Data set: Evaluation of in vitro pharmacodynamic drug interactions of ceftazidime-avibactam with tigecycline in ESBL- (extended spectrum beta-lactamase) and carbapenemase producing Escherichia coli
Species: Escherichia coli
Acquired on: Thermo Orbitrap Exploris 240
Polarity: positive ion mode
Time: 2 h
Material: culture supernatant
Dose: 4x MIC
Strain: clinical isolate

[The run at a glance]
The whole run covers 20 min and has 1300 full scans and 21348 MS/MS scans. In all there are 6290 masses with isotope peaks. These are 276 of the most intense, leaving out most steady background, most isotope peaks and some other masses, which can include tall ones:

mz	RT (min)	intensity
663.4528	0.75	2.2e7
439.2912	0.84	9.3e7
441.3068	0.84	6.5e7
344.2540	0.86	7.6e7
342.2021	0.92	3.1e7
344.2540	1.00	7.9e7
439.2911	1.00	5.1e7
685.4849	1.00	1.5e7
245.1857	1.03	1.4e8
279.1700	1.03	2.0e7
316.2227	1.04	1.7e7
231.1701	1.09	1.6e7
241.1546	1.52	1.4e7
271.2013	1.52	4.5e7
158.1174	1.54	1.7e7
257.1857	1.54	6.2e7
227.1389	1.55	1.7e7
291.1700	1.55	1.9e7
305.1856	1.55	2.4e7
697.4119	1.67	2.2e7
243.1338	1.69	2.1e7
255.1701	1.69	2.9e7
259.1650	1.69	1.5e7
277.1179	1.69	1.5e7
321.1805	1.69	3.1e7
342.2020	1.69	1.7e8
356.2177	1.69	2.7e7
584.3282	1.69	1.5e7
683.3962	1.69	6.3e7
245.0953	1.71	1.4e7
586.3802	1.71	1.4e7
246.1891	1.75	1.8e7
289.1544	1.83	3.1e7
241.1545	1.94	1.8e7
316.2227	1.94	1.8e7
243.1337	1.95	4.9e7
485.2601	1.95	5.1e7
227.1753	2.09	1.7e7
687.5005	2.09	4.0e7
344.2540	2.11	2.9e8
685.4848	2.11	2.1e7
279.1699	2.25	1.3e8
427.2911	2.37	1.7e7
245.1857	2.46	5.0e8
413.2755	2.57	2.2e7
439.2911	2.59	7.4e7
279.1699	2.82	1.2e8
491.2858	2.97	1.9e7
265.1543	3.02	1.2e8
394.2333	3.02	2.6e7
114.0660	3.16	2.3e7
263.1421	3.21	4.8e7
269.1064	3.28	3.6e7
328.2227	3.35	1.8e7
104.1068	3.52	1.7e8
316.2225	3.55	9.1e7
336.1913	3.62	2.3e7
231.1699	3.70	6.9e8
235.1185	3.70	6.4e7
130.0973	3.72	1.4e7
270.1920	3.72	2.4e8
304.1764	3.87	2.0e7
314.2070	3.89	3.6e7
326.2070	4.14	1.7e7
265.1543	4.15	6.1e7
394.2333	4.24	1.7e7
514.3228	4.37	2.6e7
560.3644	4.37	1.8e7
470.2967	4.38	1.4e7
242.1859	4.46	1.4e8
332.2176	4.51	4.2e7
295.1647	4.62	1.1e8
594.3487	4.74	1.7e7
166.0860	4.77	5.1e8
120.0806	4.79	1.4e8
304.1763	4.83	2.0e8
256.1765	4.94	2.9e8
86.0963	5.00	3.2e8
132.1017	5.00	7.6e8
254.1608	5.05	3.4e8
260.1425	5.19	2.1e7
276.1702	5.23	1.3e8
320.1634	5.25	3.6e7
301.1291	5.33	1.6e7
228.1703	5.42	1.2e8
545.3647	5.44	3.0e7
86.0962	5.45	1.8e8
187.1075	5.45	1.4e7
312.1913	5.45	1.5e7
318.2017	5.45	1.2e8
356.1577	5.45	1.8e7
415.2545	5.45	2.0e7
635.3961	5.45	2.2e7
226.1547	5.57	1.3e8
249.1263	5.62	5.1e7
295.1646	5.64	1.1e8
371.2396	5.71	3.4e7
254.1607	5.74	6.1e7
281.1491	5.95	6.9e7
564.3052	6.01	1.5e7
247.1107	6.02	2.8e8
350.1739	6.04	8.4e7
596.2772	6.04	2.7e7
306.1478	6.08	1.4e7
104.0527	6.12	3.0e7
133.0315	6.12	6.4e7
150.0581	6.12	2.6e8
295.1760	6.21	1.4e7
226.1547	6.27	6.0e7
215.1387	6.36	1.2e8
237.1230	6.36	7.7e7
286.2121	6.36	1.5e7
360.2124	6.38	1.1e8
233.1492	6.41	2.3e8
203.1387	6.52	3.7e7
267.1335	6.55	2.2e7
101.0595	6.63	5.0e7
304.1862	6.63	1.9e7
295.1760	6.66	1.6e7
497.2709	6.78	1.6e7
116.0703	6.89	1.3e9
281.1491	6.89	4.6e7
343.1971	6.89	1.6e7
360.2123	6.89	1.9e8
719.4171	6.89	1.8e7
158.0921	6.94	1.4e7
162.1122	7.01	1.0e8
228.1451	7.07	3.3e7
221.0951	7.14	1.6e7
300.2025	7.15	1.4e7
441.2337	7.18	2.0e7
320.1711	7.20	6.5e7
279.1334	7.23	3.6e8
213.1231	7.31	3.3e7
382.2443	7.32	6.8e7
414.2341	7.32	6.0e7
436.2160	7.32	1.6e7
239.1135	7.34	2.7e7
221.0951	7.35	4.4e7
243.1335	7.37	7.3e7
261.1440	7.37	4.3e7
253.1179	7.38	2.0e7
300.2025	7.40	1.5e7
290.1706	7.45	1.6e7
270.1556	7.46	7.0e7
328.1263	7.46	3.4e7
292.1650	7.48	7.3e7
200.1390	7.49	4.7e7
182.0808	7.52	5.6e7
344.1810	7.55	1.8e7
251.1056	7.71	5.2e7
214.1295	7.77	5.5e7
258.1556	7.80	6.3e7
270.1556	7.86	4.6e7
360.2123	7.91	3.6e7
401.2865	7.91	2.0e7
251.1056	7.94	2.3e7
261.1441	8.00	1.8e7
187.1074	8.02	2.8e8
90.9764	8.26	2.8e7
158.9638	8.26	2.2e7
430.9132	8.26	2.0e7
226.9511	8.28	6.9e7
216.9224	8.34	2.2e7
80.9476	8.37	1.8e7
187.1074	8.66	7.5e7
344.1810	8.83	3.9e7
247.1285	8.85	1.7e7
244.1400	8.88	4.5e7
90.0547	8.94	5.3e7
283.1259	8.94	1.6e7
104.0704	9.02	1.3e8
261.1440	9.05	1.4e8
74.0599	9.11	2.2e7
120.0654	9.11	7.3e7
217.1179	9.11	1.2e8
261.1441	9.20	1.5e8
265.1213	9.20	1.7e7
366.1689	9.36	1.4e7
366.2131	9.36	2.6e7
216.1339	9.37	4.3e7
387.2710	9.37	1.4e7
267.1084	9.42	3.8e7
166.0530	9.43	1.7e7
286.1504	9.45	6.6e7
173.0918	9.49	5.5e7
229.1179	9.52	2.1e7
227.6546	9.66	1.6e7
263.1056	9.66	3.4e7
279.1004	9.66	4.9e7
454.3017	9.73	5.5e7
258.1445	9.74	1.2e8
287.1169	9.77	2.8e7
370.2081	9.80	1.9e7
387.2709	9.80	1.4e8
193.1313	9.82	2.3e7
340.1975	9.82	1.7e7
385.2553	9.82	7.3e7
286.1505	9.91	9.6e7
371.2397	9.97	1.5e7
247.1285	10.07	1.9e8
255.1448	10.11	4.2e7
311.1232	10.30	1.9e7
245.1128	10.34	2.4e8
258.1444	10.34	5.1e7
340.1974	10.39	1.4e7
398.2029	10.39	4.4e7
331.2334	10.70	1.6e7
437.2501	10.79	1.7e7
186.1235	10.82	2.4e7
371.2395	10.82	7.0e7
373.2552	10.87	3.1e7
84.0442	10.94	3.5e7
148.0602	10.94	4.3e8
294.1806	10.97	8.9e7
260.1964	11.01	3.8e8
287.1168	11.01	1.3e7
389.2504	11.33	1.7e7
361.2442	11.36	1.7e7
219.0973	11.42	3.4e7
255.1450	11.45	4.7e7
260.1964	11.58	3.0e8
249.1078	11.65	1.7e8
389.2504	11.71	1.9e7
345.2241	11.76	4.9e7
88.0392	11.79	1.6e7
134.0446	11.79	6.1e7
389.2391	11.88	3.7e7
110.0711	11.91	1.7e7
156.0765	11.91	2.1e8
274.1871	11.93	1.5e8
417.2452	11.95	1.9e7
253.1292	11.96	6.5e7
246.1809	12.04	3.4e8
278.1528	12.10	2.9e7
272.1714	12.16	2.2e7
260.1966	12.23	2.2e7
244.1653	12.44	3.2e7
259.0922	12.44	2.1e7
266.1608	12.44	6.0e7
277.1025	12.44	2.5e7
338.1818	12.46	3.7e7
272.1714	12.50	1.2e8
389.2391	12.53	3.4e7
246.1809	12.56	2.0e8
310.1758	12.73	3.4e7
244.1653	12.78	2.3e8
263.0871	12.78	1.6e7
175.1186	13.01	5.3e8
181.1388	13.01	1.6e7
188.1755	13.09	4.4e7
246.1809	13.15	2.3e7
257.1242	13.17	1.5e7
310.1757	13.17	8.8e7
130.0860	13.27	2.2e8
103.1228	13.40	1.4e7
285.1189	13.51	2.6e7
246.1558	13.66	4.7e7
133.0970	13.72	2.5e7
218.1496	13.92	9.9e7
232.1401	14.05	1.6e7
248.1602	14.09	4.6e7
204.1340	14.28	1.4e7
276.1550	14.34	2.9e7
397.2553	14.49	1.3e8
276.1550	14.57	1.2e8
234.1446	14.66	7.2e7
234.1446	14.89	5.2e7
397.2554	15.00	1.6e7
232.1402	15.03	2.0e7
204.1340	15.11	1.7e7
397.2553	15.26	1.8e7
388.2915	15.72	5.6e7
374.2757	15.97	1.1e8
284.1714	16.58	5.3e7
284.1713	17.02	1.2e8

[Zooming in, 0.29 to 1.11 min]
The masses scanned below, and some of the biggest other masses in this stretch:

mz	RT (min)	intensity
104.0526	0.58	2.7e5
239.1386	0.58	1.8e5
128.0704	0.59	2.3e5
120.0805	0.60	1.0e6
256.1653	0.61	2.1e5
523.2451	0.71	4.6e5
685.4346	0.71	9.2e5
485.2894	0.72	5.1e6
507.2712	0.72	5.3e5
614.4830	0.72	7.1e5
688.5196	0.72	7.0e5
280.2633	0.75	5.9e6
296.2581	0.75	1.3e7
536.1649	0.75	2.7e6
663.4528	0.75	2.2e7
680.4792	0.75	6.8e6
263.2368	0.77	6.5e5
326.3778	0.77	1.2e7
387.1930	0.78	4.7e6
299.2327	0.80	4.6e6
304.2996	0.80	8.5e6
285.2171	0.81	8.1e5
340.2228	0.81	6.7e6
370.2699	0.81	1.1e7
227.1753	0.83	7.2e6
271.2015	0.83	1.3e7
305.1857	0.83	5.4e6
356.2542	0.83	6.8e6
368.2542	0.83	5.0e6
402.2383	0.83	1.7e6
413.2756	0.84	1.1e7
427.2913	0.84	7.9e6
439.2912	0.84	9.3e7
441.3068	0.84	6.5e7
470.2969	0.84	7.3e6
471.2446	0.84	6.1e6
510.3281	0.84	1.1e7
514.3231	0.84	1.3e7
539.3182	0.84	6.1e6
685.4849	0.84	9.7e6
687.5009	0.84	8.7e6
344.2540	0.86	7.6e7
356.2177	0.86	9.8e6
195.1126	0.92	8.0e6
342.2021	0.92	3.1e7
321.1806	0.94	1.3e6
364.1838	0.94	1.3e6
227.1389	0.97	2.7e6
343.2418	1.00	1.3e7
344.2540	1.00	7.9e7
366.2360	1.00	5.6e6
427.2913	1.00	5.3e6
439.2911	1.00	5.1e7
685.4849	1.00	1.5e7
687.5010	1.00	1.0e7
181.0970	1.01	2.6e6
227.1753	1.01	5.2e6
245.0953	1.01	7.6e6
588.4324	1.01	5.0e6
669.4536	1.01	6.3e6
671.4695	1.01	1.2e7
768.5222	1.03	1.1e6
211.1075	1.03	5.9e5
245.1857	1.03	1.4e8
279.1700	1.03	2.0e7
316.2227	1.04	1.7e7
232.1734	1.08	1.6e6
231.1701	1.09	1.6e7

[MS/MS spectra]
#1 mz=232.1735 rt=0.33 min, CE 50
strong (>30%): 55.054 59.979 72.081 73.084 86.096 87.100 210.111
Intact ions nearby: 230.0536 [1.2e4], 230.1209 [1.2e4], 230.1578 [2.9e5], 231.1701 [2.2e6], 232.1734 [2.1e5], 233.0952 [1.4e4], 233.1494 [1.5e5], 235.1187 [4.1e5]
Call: Tentatively ValylIsoleucine, CCC(C)C(NC(=O)C(N)C(C)C)C(=O)O or a related isomer (C11H22N2O3, [M+H]+). Likely class: Carboxylic acids and derivatives. The selected precursor is its M+1 isotope peak.

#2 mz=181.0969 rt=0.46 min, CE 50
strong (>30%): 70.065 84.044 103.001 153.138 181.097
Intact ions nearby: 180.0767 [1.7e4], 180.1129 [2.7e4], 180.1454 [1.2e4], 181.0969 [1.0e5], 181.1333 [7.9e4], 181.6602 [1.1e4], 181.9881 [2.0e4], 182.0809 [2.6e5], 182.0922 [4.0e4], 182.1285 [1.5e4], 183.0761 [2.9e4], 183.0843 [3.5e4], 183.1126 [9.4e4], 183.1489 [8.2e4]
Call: Composition C9H13N2O2+; not identified further.
Peak assignments: 181.097 C9H13N2O2+ (precursor) | 84.044 C4H6NO+ (loss of C5H7NO) | 70.065 C4H8N+

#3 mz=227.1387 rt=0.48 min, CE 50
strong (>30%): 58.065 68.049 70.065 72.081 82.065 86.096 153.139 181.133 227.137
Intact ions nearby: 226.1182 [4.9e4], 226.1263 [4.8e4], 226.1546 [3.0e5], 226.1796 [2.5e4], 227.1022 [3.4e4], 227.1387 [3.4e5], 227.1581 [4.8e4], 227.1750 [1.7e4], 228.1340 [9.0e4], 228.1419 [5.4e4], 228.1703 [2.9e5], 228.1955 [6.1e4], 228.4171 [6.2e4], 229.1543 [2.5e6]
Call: C11H19N2O3+; most likely C11H18N2O3 as [M+H]+. No structure assigned. Likely class: Carboxylic acids and derivatives.
Chance of each structure for C11H18N2O3 [M+H]+: cyclo(L-Leu-L-4-Hyp), CC(C)CC1NC(=O)C2CC(O)CN2C1=O 12% | CC(C)CC1NC(=O)C2C(O)CCN2C1=O 10% | CCC(C)C1NC(=O)C2C(O)CCN2C1=O 7% | CCC(C)C1NC(=O)C2CCC(O)N2C1=O 4% | Staphyloamide A, CCC(C)C1NC(=O)C2(O)CCCN2C1=O 4% | something else 63%
Peak assignments: 227.137 C11H19N2O3+ (precursor) | 181.133 C10H17N2O+ (loss of CH2O2) | 153.139 C9H17N2+ (loss of C2H2O3) | 86.096 C5H12N+ | 82.065 C5H8N+ | 72.081 C4H10N+ | 70.065 C4H8N+ | 68.049 C4H6N+ | 58.065 C3H8N+

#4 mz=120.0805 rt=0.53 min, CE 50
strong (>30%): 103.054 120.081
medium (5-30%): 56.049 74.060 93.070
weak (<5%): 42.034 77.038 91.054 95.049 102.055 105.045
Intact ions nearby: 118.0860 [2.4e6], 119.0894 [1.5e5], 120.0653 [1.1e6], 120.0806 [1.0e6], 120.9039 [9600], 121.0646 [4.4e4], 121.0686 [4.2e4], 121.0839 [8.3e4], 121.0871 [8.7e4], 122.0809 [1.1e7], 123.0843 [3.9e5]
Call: Composition C8H10N+; not identified further. Possibly formed in the source.
Peak assignments: 120.081 C8H10N+ (precursor) | 103.054 C8H7+ (loss of NH3) | 93.070 C7H9+ (loss of HCN) | 91.054 C7H7+ (loss of CH3N) | 56.049 C3H6N+ (loss of C5H4) | 42.034 C2H4N+ (loss of C6H6)

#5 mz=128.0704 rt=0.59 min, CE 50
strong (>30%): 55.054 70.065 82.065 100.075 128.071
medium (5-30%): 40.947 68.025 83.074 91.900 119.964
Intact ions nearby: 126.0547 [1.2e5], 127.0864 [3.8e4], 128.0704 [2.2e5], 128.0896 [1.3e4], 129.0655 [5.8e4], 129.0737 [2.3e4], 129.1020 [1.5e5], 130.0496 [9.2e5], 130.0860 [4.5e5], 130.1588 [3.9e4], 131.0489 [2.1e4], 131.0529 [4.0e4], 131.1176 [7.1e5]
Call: Composition C6H10NO2+; not identified further.
Chance of each structure: O=C(O)C1=NCCCC1 as [M+H]+ 30% | Isoguvacine, O=C(O)C1=CCNCC1 as [M+H]+ 7% | O=C(O)C1CCC(O)CN1 as [M+H-H2O]+ 4% | 4-Methylene-proline, C=C1CNC(C(=O)O)C1 as [M+H]+ 4% | something else 55%
Peak assignments: 128.071 C6H10NO2+ (precursor) | 100.075 C5H10NO+ (loss of CO) | 82.065 C5H8N+ (loss of CH2O2) | 70.065 C4H8N+ (loss of C2H2O2) | 55.054 C4H7+ (loss of C2H3NO2)

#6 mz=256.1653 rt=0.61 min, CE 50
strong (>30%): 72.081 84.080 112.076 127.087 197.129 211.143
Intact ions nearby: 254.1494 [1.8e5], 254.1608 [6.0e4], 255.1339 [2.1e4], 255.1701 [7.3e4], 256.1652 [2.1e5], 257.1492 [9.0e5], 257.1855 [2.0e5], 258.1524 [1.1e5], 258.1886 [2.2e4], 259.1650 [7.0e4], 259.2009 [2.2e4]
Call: Composition C12H22N3O3+; not identified further. Likely class: Carboxylic acids and derivatives.
Peak assignments: 211.143 C11H19N2O2+ (loss of CH3NO) | 197.129 C10H17N2O2+ (loss of C2H5NO) | 127.087 C6H11N2O+ | 112.076 C6H10NO+ | 84.080 C5H10N+ | 72.081 C4H10N+

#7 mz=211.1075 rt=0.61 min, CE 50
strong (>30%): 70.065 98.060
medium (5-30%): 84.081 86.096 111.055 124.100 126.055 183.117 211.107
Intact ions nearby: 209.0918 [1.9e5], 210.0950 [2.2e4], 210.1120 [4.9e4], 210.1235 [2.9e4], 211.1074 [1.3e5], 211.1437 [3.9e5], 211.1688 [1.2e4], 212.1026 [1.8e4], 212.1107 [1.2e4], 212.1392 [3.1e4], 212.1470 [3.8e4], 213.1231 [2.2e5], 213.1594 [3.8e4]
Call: Composition C10H15N2O3+; not identified further.
Chance of each structure for C10H14N2O3 [M+H]+: Cyclic-Pro-hyp, O=C1C2CC(O)CN2C(=O)C2CCCN12 11% | something else 89%
Peak assignments: 211.107 C10H15N2O3+ (precursor) | 126.055 C6H8NO2+ (loss of C4H7NO) | 111.055 C5H7N2O+ | 98.060 C5H8NO+ | 86.096 C5H12N+ | 84.081 C5H10N+ | 70.065 C4H8N+

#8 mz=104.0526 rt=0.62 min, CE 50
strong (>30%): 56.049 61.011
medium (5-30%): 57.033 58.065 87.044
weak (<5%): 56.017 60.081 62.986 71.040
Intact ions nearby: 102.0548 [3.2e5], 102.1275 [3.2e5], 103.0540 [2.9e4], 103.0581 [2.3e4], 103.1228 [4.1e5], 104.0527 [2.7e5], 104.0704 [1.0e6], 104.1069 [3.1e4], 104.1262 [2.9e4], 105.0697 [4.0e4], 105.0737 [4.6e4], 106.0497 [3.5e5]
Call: Composition C4H10NS+; not identified further. Possibly formed in the source.
Peak assignments: 61.011 C2H5S+ (loss of C2H5N) | 60.081 C3H10N+ (loss of CS) | 58.065 C3H8N+ (loss of CH2S) | 56.049 C3H6N+ (loss of CH4S)

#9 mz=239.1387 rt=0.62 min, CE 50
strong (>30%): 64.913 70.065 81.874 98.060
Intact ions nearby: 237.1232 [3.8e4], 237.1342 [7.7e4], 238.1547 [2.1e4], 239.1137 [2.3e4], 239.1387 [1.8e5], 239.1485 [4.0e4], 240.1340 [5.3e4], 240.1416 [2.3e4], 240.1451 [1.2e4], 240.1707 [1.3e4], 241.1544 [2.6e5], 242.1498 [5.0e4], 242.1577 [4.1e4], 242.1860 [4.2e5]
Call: Composition C12H19N2O3+; not identified further.
Peak assignments: 98.060 C5H8NO+ | 70.065 C4H8N+

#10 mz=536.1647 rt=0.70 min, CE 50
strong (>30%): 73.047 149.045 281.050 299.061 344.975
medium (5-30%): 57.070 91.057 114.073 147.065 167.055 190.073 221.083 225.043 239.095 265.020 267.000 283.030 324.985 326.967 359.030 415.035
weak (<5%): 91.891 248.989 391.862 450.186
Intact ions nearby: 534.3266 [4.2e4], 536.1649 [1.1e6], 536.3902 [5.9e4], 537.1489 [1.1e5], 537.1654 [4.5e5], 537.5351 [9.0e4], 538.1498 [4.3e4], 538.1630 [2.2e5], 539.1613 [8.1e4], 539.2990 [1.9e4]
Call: By mass alone: 149.045 C5H9O5+, 147.065 C6H11O4+, 57.070 C4H9+.

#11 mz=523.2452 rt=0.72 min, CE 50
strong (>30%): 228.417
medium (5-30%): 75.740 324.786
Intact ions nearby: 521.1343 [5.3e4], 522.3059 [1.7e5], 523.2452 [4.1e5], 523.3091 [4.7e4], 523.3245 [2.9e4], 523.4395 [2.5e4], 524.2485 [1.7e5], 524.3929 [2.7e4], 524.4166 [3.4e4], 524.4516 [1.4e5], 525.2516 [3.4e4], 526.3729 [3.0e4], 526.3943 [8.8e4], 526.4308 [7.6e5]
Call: Composition C29H40KO6+; not identified further. This ion alone may not settle the call. Much of the strong signal is not assigned to this ion.

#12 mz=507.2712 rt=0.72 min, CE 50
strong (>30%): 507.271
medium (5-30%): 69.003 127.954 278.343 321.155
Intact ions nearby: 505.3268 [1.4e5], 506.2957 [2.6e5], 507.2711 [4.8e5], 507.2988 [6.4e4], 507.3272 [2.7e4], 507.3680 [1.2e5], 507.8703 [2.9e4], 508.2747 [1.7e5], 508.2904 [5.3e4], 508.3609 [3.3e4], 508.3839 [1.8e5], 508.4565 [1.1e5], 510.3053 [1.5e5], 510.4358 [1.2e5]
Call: Appears at about the same time as scan 11, and together they fit one molecule, C29H40O6, as [M+K]+ there and [M+Na]+ here. So this ion is probably C29H40NaO6+.

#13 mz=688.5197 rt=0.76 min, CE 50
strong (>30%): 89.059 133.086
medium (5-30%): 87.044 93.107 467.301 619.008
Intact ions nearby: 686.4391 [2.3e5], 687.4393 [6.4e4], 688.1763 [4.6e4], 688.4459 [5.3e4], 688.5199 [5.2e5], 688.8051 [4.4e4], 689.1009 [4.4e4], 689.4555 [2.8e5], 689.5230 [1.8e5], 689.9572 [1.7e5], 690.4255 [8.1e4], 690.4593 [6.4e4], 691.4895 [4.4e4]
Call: C34H74NO12+; most likely C34H70O12 as [M+NH4]+. No structure assigned. Likely class: Organooxygen compounds.
Chance of each structure for C34H70O12 [M+NH4]+: CCCCCCCCCCCCOCCOCCOCCOCCOCCOCCOCCOCCOCCOCCOCCO 51% | something else 49%
Peak assignments: 133.086 C6H13O3+ | 89.059 C4H9O2+ | 87.044 C4H7O2+

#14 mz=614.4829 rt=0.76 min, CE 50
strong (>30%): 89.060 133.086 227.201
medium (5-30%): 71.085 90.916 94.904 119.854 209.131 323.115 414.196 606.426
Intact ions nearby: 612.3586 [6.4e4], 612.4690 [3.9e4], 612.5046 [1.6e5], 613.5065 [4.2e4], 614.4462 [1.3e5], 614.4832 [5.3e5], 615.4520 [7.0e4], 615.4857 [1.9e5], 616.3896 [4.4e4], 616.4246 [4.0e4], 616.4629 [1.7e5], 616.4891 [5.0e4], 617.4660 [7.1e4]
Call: C31H68NO10+; most likely C31H64O10 as [M+NH4]+. No structure assigned. Likely class: Organooxygen compounds.
Chance of each structure for C31H64O10 [M+NH4]+: CCCCCCCCCCCCCOCCOCCOCCOCCOCCOCCOCCOCCOCCO 46% | CCCCCCCCOCCOCCOCCOCCOCCOCCOCCOCCOCCOCCCCC 5% | something else 49%
Peak assignments: 227.201 C14H27O2+ | 133.086 C6H13O3+ | 89.060 C4H9O2+ | 71.085 C5H11+

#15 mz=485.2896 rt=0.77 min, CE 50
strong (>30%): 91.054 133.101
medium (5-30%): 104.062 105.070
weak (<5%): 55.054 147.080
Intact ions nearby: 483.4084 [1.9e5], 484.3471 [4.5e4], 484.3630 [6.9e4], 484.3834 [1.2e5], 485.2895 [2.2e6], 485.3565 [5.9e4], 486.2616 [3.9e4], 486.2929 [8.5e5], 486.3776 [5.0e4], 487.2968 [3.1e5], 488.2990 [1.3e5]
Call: Comes out with scan 11, and the two masses fit one molecule, C29H40O6, as [M+K]+ there and [M+H]+ here. Likely CCCc1ccc(C2OC(C(O)CO)C3OC(c4ccc(CCC)cc4)OC(CCC)C3O2)cc1 (C29H40O6, [M+H]+). Likely class: Benzene and substituted derivatives.
Chance of each structure for C29H40O6 [M+H]+: CCCc1ccc(C2OC(C(O)CO)C3OC(c4ccc(CCC)cc4)OC(CCC)C3O2)cc1 87% | something else 13%
Peak assignments: 133.101 C10H13+ | 105.070 C8H9+ | 91.054 C7H7+ benzyl/tropylium

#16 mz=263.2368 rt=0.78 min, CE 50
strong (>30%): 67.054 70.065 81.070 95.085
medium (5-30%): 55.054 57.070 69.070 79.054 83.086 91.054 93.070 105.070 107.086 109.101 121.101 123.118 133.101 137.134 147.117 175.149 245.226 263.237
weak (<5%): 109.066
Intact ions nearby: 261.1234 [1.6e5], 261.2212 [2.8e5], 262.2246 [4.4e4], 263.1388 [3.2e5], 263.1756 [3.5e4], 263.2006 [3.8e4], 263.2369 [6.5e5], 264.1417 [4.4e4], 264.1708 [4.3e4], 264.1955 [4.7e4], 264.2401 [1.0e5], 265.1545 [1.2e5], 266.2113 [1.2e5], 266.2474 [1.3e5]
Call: By mass alone: 133.101 C10H13+, 121.101 C9H13+, 109.101 C8H13+, 105.070 C8H9+, 95.085 C7H11+, 93.070 C7H9+, 91.054 C7H7+, 83.086 C6H11+, 81.070 C6H9+, 79.054 C6H7+, 69.070 C5H9+, 67.054 C5H7+, 57.070 C4H9+, 55.054 C4H7+.

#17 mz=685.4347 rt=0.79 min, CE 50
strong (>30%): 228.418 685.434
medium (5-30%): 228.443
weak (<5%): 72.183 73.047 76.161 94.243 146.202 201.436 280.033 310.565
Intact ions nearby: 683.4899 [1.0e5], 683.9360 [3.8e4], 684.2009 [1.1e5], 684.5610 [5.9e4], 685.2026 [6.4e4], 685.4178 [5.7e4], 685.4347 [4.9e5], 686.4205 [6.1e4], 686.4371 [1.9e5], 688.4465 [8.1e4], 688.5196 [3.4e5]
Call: Composition C42H63NaO4P+; not identified further. This ion alone may not settle the call.

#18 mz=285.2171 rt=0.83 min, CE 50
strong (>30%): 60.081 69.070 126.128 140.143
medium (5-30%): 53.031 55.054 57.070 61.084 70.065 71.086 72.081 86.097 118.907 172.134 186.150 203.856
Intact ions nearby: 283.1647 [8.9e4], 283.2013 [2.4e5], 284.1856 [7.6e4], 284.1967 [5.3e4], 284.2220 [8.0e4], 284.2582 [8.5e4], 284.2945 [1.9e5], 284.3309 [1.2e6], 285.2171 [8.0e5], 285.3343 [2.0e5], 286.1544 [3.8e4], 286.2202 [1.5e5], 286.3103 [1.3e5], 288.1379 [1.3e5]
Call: Ion formula probably C15H29N2O3+.
Peak assignments: 172.134 C9H18NO2+ | 140.143 C9H18N+ | 126.128 C8H16N+ | 86.097 C5H12N+ | 72.081 C4H10N+ | 71.086 C5H11+ | 70.065 C4H8N+ | 69.070 C5H9+ | 60.081 C3H10N+ | 57.070 C4H9+ | 55.054 C4H7+

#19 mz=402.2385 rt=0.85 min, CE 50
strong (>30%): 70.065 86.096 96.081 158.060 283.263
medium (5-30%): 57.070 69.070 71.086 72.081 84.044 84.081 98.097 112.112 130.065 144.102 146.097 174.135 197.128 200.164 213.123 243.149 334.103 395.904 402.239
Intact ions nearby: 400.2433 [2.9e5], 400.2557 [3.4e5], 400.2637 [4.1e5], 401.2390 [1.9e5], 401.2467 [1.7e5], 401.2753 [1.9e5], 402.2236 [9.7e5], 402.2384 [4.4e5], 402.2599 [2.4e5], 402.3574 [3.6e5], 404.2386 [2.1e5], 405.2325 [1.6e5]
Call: By mass alone: 174.135 C6H16N5O+, 146.097 C10H12N+, 144.102 C7H14NO2+, 130.065 C9H8N+, 112.112 C7H14N+, 98.097 C6H12N+, 96.081 C6H10N+, 86.096 C5H12N+, 84.081 C5H10N+, 84.044 C4H6NO+, 72.081 C4H10N+, 71.086 C5H11+, 70.065 C4H8N+, 69.070 C5H9+, 57.070 C4H9+. The spectrum may be mixed.

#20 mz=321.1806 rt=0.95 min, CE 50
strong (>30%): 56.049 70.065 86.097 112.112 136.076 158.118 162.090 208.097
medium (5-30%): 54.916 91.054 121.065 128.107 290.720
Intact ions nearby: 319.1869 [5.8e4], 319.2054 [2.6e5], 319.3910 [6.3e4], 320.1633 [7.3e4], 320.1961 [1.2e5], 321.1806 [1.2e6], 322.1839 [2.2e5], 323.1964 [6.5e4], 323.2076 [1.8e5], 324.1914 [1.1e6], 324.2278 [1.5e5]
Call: C17H25N2O4+; most likely C17H24N2O4 as [M+H]+. No structure assigned.
Peak assignments: 208.097 C11H14NO3+ | 158.118 C8H16NO2+ | 136.076 C8H10NO+ | 128.107 C7H14NO+ | 121.065 C8H9O+ | 112.112 C7H14N+ | 91.054 C7H7+ | 86.097 C5H12N+ | 70.065 C4H8N+ | 56.049 C3H6N+

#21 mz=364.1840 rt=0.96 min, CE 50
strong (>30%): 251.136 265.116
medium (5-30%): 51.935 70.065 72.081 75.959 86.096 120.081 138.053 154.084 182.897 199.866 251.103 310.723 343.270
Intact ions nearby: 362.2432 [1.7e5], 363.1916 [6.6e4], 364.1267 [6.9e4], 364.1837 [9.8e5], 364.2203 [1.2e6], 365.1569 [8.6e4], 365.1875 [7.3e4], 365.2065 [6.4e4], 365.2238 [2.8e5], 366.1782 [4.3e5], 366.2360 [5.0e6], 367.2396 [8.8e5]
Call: C16H27N3NaO5+; most likely C16H27N3O5 as [M+Na]+. No structure assigned. The spectrum may be mixed.
Peak assignments: 265.116 C11H18N2NaO4+ (loss of C5H9NO) | 251.136 C11H20N2NaO3+ | 154.084 C6H13NNaO2+ | 138.053 C5H9NNaO2+ | 120.081 C8H10N+ | 86.096 C5H12N+ | 72.081 C4H10N+ | 70.065 C4H8N+

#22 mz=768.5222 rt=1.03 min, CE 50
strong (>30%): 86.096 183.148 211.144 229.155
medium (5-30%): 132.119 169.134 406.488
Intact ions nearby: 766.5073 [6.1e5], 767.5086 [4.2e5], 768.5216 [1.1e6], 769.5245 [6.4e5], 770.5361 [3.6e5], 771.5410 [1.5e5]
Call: By mass alone: 169.134 C9H17N2O+, 86.096 C5H12N+.

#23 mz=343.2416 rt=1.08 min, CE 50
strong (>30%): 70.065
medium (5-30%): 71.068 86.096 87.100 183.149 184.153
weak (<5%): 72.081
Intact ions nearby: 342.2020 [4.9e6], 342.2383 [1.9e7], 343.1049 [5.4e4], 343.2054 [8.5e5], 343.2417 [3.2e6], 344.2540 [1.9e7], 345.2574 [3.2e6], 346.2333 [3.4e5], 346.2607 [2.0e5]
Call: Tentatively diprotin A, CCC(C)C(N)C(=O)N1CCCC1C(=O)NC(C(=O)O)C(C)CC or a related isomer (C17H31N3O4, [M+H]+). The selected precursor is its M+1 isotope peak.

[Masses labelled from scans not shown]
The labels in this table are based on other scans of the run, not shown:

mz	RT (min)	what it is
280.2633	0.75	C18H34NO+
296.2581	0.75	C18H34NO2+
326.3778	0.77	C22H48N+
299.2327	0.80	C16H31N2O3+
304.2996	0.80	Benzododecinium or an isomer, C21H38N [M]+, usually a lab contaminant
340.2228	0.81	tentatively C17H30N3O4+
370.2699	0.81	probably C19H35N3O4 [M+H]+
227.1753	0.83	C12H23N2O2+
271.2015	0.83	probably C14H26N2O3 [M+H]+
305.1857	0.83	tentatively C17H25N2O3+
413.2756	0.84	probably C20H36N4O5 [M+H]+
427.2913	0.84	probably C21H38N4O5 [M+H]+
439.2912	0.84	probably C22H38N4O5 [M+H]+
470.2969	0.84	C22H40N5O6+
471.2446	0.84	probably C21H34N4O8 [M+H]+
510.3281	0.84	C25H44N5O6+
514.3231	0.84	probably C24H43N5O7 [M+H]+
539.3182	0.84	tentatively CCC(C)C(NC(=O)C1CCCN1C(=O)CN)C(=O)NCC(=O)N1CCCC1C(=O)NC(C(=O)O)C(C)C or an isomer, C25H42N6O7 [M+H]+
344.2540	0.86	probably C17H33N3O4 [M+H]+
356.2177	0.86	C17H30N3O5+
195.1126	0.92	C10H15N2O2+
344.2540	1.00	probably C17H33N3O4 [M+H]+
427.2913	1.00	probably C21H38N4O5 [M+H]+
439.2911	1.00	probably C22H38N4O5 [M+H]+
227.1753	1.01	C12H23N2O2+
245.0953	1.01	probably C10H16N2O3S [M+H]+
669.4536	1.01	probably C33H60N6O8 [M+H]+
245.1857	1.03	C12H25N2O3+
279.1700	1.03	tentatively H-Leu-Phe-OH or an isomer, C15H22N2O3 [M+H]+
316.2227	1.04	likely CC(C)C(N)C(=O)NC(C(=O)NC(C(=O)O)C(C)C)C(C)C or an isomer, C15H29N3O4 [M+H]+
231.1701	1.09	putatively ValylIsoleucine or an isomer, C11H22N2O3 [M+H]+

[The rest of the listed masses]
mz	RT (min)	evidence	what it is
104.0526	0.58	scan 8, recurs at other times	C4H10NS+ (perhaps background, or a peak's tail)
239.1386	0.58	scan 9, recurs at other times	C12H19N2O3+ (perhaps background, or a peak's tail)
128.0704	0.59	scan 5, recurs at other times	C6H10NO2+ (perhaps background, or a peak's tail)
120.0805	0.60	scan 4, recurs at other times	C8H10N+ (perhaps background, or a peak's tail)
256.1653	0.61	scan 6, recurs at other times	C12H22N3O3+ (perhaps background, or a peak's tail)
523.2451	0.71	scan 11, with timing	probably [M+K]+ of the molecule that gives 485.2894 (C29H40O6)
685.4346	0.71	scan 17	probably C42H63NaO4P+, which with 663.4528 and 680.4792 fits [M+Na]+ of C42H63O4P
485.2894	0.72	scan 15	likely CCCc1ccc(C2OC(C(O)CO)C3OC(c4ccc(CCC)cc4)OC(CCC)C3O2)cc1, C29H40O6 [M+H]+
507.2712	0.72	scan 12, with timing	probably [M+Na]+ of the molecule that gives 485.2894 (C29H40O6)
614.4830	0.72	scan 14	probably C31H64O10 [M+NH4]+
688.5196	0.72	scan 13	probably C34H70O12 [M+NH4]+
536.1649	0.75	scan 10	not assigned
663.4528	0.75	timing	probably [M+H]+ of the molecule that gives 685.4346 (C42H63O4P)
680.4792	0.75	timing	probably [M+NH4]+ of the molecule that gives 685.4346 (C42H63O4P)
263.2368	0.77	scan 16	not assigned
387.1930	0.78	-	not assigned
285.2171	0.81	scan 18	tentatively C15H29N2O3+
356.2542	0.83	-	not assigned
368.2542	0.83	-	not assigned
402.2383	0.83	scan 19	not assigned
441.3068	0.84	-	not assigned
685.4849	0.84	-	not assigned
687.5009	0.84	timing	probably [2M+H]+ of the molecule that gives 344.2540 (C17H33N3O4)
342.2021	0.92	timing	probably [M+H]+ of the molecule that gives 364.1838 (C16H27N3O5)
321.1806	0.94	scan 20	probably C17H24N2O4 [M+H]+
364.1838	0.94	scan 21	probably C16H27N3O5 [M+Na]+ (the spectrum may be mixed)
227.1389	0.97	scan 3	probably C11H18N2O3 [M+H]+
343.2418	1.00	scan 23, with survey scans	probably an isotope peak of 342.2384
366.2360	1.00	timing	probably [M+Na]+ of the molecule that gives 344.2540 (C17H33N3O4)
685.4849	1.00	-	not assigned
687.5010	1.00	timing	probably [2M+H]+ of the molecule that gives 344.2540 (C17H33N3O4)
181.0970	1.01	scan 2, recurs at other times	C9H13N2O2+ (perhaps background, or a peak's tail)
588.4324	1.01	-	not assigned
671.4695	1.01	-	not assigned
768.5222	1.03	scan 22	not assigned
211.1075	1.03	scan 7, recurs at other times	C10H15N2O3+ (perhaps background, or a peak's tail)
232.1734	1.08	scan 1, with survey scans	probably an isotope peak of 231.1701

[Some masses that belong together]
- At 0.71 min, 3 masses probably come from one molecule, C42H63O4P: 685.4346 [M+Na]+, 663.4528 [M+H]+ and 680.4792 [M+NH4]+.
- At 0.72 min, 3 masses probably come from one molecule, likely CCCc1ccc(C2OC(C(O)CO)C3OC(c4ccc(CCC)cc4)OC(CCC)C3O2)cc1 (C29H40O6): 485.2894 [M+H]+, 507.2712 [M+Na]+ and 523.2451 [M+K]+.
- At 0.86 min, 2 masses probably come from one molecule, C17H33N3O4: 344.2540 [M+H]+ and 687.5009 [2M+H]+.
- At 0.94 min, 2 masses probably come from one molecule, C16H27N3O5: 364.1838 [M+Na]+ and 342.2021 [M+H]+.
- At 1.00 min, 3 masses probably come from one molecule, C17H33N3O4: 344.2540 [M+H]+, 366.2360 [M+Na]+ and 687.5010 [2M+H]+.